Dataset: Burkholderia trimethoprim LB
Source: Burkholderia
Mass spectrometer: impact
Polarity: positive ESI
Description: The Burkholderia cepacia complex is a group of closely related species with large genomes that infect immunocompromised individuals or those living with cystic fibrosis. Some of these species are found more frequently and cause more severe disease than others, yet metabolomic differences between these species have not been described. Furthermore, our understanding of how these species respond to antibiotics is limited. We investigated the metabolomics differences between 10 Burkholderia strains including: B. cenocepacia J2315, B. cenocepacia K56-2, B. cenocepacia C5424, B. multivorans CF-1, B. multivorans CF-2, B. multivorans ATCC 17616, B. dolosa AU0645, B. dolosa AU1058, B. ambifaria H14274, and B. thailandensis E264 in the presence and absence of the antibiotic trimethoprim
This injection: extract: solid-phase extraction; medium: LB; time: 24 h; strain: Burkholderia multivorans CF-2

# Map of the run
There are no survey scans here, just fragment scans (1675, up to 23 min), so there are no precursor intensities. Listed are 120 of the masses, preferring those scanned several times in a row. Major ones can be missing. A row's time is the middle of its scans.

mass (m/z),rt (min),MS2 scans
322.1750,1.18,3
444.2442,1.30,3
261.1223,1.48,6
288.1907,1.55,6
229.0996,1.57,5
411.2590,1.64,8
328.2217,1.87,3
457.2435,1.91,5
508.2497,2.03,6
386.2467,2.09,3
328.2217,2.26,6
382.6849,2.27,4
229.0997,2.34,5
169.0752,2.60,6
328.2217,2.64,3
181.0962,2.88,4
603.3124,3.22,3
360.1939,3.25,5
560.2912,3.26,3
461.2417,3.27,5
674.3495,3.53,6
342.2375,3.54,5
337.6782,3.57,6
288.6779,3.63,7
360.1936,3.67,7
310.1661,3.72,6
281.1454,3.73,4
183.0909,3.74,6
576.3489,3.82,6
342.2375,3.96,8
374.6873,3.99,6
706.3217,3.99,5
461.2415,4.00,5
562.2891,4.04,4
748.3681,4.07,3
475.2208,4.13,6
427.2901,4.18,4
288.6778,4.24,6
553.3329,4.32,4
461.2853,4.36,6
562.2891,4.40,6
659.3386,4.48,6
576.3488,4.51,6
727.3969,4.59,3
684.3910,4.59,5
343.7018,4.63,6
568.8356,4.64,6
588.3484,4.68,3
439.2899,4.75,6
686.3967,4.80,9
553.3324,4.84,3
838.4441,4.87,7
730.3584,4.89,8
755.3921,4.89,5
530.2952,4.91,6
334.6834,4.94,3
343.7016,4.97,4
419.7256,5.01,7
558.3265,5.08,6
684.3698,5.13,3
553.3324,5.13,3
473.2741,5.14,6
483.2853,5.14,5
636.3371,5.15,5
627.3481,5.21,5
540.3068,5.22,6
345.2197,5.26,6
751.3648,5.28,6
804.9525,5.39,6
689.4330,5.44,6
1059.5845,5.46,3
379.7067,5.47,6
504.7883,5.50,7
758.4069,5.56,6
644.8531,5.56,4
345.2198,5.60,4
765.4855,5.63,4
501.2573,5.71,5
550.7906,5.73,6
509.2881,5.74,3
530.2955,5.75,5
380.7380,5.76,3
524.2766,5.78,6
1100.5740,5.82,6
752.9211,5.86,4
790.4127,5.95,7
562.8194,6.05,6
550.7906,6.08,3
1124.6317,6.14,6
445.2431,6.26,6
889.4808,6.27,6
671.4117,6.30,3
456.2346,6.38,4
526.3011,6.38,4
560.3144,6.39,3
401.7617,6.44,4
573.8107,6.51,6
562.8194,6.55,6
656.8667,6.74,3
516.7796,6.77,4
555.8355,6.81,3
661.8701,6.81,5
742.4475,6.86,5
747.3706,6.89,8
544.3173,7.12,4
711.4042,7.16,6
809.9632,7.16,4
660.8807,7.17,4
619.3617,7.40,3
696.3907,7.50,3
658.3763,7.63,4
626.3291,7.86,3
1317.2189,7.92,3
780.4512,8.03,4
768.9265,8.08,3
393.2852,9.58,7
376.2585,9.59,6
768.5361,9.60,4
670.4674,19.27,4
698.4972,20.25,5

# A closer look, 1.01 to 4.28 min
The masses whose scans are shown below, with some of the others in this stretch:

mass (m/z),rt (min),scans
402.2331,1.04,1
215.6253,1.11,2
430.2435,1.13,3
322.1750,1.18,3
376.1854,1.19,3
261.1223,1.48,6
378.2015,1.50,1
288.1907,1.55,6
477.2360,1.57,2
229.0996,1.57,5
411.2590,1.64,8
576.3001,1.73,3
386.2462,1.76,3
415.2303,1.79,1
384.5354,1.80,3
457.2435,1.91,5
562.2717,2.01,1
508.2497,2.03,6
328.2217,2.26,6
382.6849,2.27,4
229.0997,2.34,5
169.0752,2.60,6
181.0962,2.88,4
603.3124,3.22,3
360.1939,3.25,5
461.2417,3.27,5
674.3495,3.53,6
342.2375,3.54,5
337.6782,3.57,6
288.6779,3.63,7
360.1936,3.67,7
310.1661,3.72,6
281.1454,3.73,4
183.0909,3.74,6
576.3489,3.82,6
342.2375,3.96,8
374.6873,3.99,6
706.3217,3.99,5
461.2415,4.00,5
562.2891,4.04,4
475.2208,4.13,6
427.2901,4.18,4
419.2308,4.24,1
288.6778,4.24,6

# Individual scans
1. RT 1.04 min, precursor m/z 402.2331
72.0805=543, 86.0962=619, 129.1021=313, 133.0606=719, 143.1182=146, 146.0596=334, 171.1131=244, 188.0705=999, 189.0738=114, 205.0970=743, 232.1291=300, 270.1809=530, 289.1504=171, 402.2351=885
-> C17H32N5O6+; most likely C17H31N5O6 as [M+H]+. No structure assigned. Likely class: Polypeptides. This scan alone may not settle the call.
Assigned peaks:
- 402.2351 precursor
- 289.1504 C11H21N4O5+
- 270.1809 C13H24N3O3+
- 232.1291 C9H18N3O4+
- 205.0970 C11H13N2O2+
- 188.0705 C11H10NO2+
- 171.1131 C8H15N2O2+
- 146.0596 C9H8NO+
- 143.1182 C7H15N2O+
- 133.0606 C4H9N2O3+
- 129.1021 C6H13N2O+
- 86.0962 C5H12N+
- 72.0805 C4H10N+
Structure candidates for C17H31N5O6 [M+H]+, most likely first:
- 8% CCC(C)C(N)C(=O)NCC(=O)NC(C(=O)NC(CC(N)=O)C(=O)O)C(C)C (in silico)
- 5% CC(C)CC(N)C(=O)NCC(=O)NC(C(=O)NC(CC(N)=O)C(=O)O)C(C)C (in silico)
- 87% something else

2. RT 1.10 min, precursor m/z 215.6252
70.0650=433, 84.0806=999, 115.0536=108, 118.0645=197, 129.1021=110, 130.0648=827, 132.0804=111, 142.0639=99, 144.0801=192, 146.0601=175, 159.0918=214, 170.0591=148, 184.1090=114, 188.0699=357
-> Formula: undetermined. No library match.

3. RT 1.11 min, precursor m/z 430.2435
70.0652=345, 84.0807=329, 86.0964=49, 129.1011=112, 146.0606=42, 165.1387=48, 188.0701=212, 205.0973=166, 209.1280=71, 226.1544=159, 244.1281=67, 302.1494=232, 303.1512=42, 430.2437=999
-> Likely NCCCCC(N)C(=O)N1CCCC1C(=O)NC(Cc1c[nH]c2ccccc12)C(=O)O or a close isomer (C22H31N5O4, [M+H]+). Likely class: Carboxylic acids and derivatives.
Assigned peaks:
- 430.2437 precursor
- 302.1494 C16H20N3O3+
- 244.1281 C10H18N3O4+
- 226.1544 C11H20N3O2+
- 209.1280 C11H17N2O2+
- 205.0973 C11H13N2O2+
- 188.0701 C11H10NO2+
- 165.1387 C10H17N2+
- 146.0606 C9H8NO+
- 129.1011 C6H13N2O+
- 86.0964 C5H12N+
- 84.0807 C5H10N+
- 70.0652 C4H8N+

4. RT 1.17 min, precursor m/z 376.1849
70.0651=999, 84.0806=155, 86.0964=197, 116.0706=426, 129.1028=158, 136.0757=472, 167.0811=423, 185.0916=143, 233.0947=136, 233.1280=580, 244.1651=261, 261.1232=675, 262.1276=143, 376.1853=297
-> Tentatively Pro-Tyr-Pro, O=C(NC(Cc1ccc(O)cc1)C(=O)N1CCCC1C(=O)O)C1CCCN1 or a related isomer (C19H25N3O5, [M+H]+).
Assigned peaks:
- 376.1853 precursor
- 261.1232 C14H17N2O3+
- 244.1651 C11H22N3O3+
- 233.1280 C13H17N2O2+
- 233.0947 C17H13O+
- 185.0916 C8H13N2O3+
- 167.0811 C8H11N2O2+
- 136.0757 C8H10NO+
- 129.1028 C6H13N2O+
- 116.0706 C5H10NO2+
- 86.0964 C5H12N+
- 84.0806 C5H10N+
- 70.0651 C4H8N+

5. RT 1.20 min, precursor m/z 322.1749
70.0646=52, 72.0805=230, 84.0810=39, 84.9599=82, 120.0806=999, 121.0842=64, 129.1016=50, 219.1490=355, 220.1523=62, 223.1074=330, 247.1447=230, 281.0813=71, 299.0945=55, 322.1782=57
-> Likely Val-Phe-Gly, CC(C)C(N)C(=O)NC(Cc1ccccc1)C(=O)NCC(=O)O or a close isomer (C16H23N3O4, [M+H]+). Likely class: Polypeptides.
Assigned peaks:
- 322.1782 precursor
- 247.1447 C14H19N2O2+
- 223.1074 C11H15N2O3+
- 219.1490 C13H19N2O+
- 129.1016 C6H13N2O+
- 72.0805 C4H10N+
- 70.0646 C4H8N+

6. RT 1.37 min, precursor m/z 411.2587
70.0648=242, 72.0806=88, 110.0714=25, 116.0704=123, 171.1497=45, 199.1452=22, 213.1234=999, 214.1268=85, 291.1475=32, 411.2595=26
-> Likely CC(C)C(N)C(=O)NC(C(=O)N1CCCC1C(=O)N1CCCC1C(=O)O)C(C)C or a close isomer (C20H34N4O5, [M+H]+). Likely class: Polypeptides.
Assigned peaks:
- 411.2595 precursor
- 213.1234 C10H17N2O3+
- 171.1497 C9H19N2O+
- 116.0704 C5H10NO2+
- 72.0806 C4H10N+
- 70.0648 C4H8N+

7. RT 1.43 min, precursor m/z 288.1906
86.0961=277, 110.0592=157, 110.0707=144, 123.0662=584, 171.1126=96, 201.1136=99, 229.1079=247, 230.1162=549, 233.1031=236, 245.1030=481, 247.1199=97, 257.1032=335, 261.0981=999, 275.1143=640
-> Tentative composition C13H26N3O4+. Some main peaks are unassigned, so the spectrum may be mixed.

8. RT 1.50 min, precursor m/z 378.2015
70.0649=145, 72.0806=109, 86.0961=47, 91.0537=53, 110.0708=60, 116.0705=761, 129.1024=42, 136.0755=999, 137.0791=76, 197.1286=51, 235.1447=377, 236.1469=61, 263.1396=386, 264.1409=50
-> C19H28N3O5+; most likely C19H27N3O5 as [M+H]+. No structure assigned. Likely class: Carboxylic acids and derivatives.
Assigned peaks:
- 263.1396 C14H19N2O3+
- 235.1447 C13H19N2O2+
- 197.1286 C10H17N2O2+
- 136.0755 C8H10NO+
- 129.1024 C6H13N2O+
- 116.0705 C5H10NO2+
- 110.0708 C5H8N3+
- 91.0537 C7H7+
- 86.0961 C5H12N+
- 72.0806 C4H10N+
- 70.0649 C4H8N+
Structure candidates for C19H27N3O5 [M+H]+, most likely first:
- 27% Val-Tyr-Pro, CC(C)C(N)C(=O)NC(Cc1ccc(O)cc1)C(=O)N1CCCC1C(=O)O
- 20% Tyr-Val-Pro, CC(C)C(NC(=O)C(N)Cc1ccc(O)cc1)C(=O)N1CCCC1C(=O)O
- 53% something else

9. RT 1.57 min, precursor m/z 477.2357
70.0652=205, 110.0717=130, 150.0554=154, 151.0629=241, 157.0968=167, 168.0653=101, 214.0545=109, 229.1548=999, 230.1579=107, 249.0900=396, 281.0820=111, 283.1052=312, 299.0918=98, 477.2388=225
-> C20H37N4O7S+; most likely C20H36N4O7S as [M+H]+. No structure assigned.
Assigned peaks:
- 477.2388 precursor
- 283.1052 C8H19N4O5S+
- 168.0653 C8H10NO3+
- 157.0968 C7H13N2O2+
- 151.0629 C8H9NO2+•
- 150.0554 C8H8NO2+
- 110.0717 C5H8N3+
- 70.0652 C4H8N+

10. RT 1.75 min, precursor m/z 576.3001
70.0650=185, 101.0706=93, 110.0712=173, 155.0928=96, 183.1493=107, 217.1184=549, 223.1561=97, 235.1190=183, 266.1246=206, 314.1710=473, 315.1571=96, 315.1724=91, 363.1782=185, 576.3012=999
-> By mass alone: 110.0712 C5H8N3+, 101.0706 C4H9N2O+, 70.0650 C4H8N+. Formula: undetermined. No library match.

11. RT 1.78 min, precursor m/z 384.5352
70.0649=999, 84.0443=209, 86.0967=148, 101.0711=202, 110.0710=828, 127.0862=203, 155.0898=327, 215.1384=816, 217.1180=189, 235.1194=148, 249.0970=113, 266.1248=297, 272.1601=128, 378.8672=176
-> By mass alone: 127.0862 C6H11N2O+, 110.0710 C5H8N3+, 101.0711 C4H9N2O+, 86.0967 C5H12N+, 84.0443 C4H6NO+, 70.0649 C4H8N+. Formula: undetermined. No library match.

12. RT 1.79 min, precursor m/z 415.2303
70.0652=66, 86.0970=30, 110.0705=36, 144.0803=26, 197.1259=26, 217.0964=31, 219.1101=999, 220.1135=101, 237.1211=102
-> Tentative composition C20H32N4NaO4+.
Assigned peaks:
- 237.1211 C10H18N2NaO3+
- 219.1101 C10H16N2NaO2+
- 70.0652 C4H8N+

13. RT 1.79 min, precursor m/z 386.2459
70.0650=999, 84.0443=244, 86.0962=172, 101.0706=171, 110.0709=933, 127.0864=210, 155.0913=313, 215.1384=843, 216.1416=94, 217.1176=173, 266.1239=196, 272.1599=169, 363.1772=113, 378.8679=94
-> By mass alone: 127.0864 C6H11N2O+, 110.0709 C5H8N3+, 101.0706 C4H9N2O+, 86.0962 C5H12N+, 84.0443 C4H6NO+, 70.0650 C4H8N+. Ranked ion formulas (unconfirmed): C19H36N3O3S+, score 0.17. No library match.

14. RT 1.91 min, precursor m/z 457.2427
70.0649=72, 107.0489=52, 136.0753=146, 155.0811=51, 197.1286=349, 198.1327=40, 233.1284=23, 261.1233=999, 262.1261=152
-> Tentatively Mabetailiamide, CC(C)C1NC(=O)C2CCCN2C(=O)C(Cc2ccc(O)cc2)NC(=O)C2CCCN2C1=O or a related isomer (C24H32N4O5, [M+H]+). Likely class: Carboxylic acids and derivatives.
Assigned peaks:
- 261.1233 C14H17N2O3+
- 197.1286 C10H17N2O2+
- 155.0811 C7H11N2O2+
- 136.0753 C8H10NO+
- 107.0489 C7H7O+
- 70.0649 C4H8N+

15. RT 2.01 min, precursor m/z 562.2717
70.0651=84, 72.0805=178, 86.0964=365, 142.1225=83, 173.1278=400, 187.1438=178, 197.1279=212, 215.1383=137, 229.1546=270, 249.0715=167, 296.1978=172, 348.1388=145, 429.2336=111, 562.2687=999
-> C23H40N5O11+; most likely C23H39N5O11 as [M+H]+. No structure assigned.
Assigned peaks:
- 562.2687 precursor
- 348.1388 C13H22N3O8+
- 249.0715 C8H13N2O7+
- 215.1383 C10H19N2O3+
- 197.1279 C10H17N2O2+
- 187.1438 C9H19N2O2+
- 173.1278 C8H17N2O2+
- 142.1225 C8H16NO+
- 86.0964 C5H12N+
- 72.0805 C4H10N+
- 70.0651 C4H8N+

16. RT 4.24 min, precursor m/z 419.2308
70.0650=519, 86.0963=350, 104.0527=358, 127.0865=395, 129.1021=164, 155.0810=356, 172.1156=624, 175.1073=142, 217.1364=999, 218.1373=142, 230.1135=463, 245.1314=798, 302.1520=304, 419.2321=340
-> C18H35N4O5S+; most likely C18H34N4O5S as [M+H]+. No structure assigned.
Assigned peaks:
- 419.2321 precursor
- 302.1520 C13H24N3O3S+
- 245.1314 C11H21N2O2S+
- 230.1135 C9H16N3O4+
- 217.1364 C10H21N2OS+
- 175.1073 C7H15N2O3+
- 172.1156 C9H18NS+
- 155.0810 C7H11N2O2+
- 129.1021 C6H13N2O+
- 127.0865 C6H11N2O+
- 104.0527 C4H10NS+
- 86.0963 C5H12N+
- 70.0650 C4H8N+
Structure candidates for C18H34N4O5S [M+H]+, most likely first:
- 9% CSCCC(N)C(=O)NC(CC(C)C)C(=O)NCC(=O)NC(C(=O)O)C(C)C (in silico)
- 6% CCC(C)C(NC(=O)C(N)CCSC)C(=O)NCC(=O)NC(C(=O)O)C(C)C (in silico)
- 85% something else

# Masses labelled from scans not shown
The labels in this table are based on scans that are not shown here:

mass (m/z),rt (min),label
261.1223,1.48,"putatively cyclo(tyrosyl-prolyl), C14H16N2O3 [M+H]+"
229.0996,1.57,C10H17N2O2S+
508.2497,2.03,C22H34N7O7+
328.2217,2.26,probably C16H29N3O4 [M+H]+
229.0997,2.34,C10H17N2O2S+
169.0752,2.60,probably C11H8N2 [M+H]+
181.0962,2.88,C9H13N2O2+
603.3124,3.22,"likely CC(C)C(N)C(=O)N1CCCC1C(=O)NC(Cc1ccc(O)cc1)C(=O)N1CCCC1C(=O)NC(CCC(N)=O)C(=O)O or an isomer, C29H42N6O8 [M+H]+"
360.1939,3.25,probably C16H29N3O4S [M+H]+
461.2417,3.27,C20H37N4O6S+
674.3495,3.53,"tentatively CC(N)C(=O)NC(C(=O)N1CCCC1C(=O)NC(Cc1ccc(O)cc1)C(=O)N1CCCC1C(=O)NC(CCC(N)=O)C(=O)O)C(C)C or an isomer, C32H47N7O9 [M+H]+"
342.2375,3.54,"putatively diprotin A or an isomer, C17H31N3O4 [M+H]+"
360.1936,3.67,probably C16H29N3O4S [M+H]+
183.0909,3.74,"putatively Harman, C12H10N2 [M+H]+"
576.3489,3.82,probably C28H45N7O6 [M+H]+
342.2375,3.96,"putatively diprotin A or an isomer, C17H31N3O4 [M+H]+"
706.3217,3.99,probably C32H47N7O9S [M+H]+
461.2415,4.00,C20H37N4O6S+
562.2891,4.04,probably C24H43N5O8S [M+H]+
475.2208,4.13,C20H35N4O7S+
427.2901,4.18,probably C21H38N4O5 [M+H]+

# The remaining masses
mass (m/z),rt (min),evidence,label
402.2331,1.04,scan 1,probably C17H31N5O6 [M+H]+
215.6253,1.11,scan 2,unknown
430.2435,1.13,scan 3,"likely NCCCCC(N)C(=O)N1CCCC1C(=O)NC(Cc1c[nH]c2ccccc12)C(=O)O or an isomer, C22H31N5O4 [M+H]+"
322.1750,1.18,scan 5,"likely Val-Phe-Gly or an isomer, C16H23N3O4 [M+H]+"
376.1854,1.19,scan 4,"tentatively Pro-Tyr-Pro or an isomer, C19H25N3O5 [M+H]+"
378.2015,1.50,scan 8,probably C19H27N3O5 [M+H]+
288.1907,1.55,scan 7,tentatively C13H26N3O4+ (the spectrum may be mixed)
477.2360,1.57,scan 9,probably C20H36N4O7S [M+H]+
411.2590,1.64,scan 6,"likely CC(C)C(N)C(=O)NC(C(=O)N1CCCC1C(=O)N1CCCC1C(=O)O)C(C)C or an isomer, C20H34N4O5 [M+H]+"
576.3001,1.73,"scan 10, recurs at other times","unknown (perhaps background, or a peak's tail)"
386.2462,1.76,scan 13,unknown
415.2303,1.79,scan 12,tentatively C20H32N4NaO4+
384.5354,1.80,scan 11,unknown
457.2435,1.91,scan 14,"tentatively Mabetailiamide or an isomer, C24H32N4O5 [M+H]+"
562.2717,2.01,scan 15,probably C23H39N5O11 [M+H]+
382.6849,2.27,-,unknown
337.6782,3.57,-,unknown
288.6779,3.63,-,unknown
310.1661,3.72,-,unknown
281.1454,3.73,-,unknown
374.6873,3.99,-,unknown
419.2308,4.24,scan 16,probably C18H34N4O5S [M+H]+
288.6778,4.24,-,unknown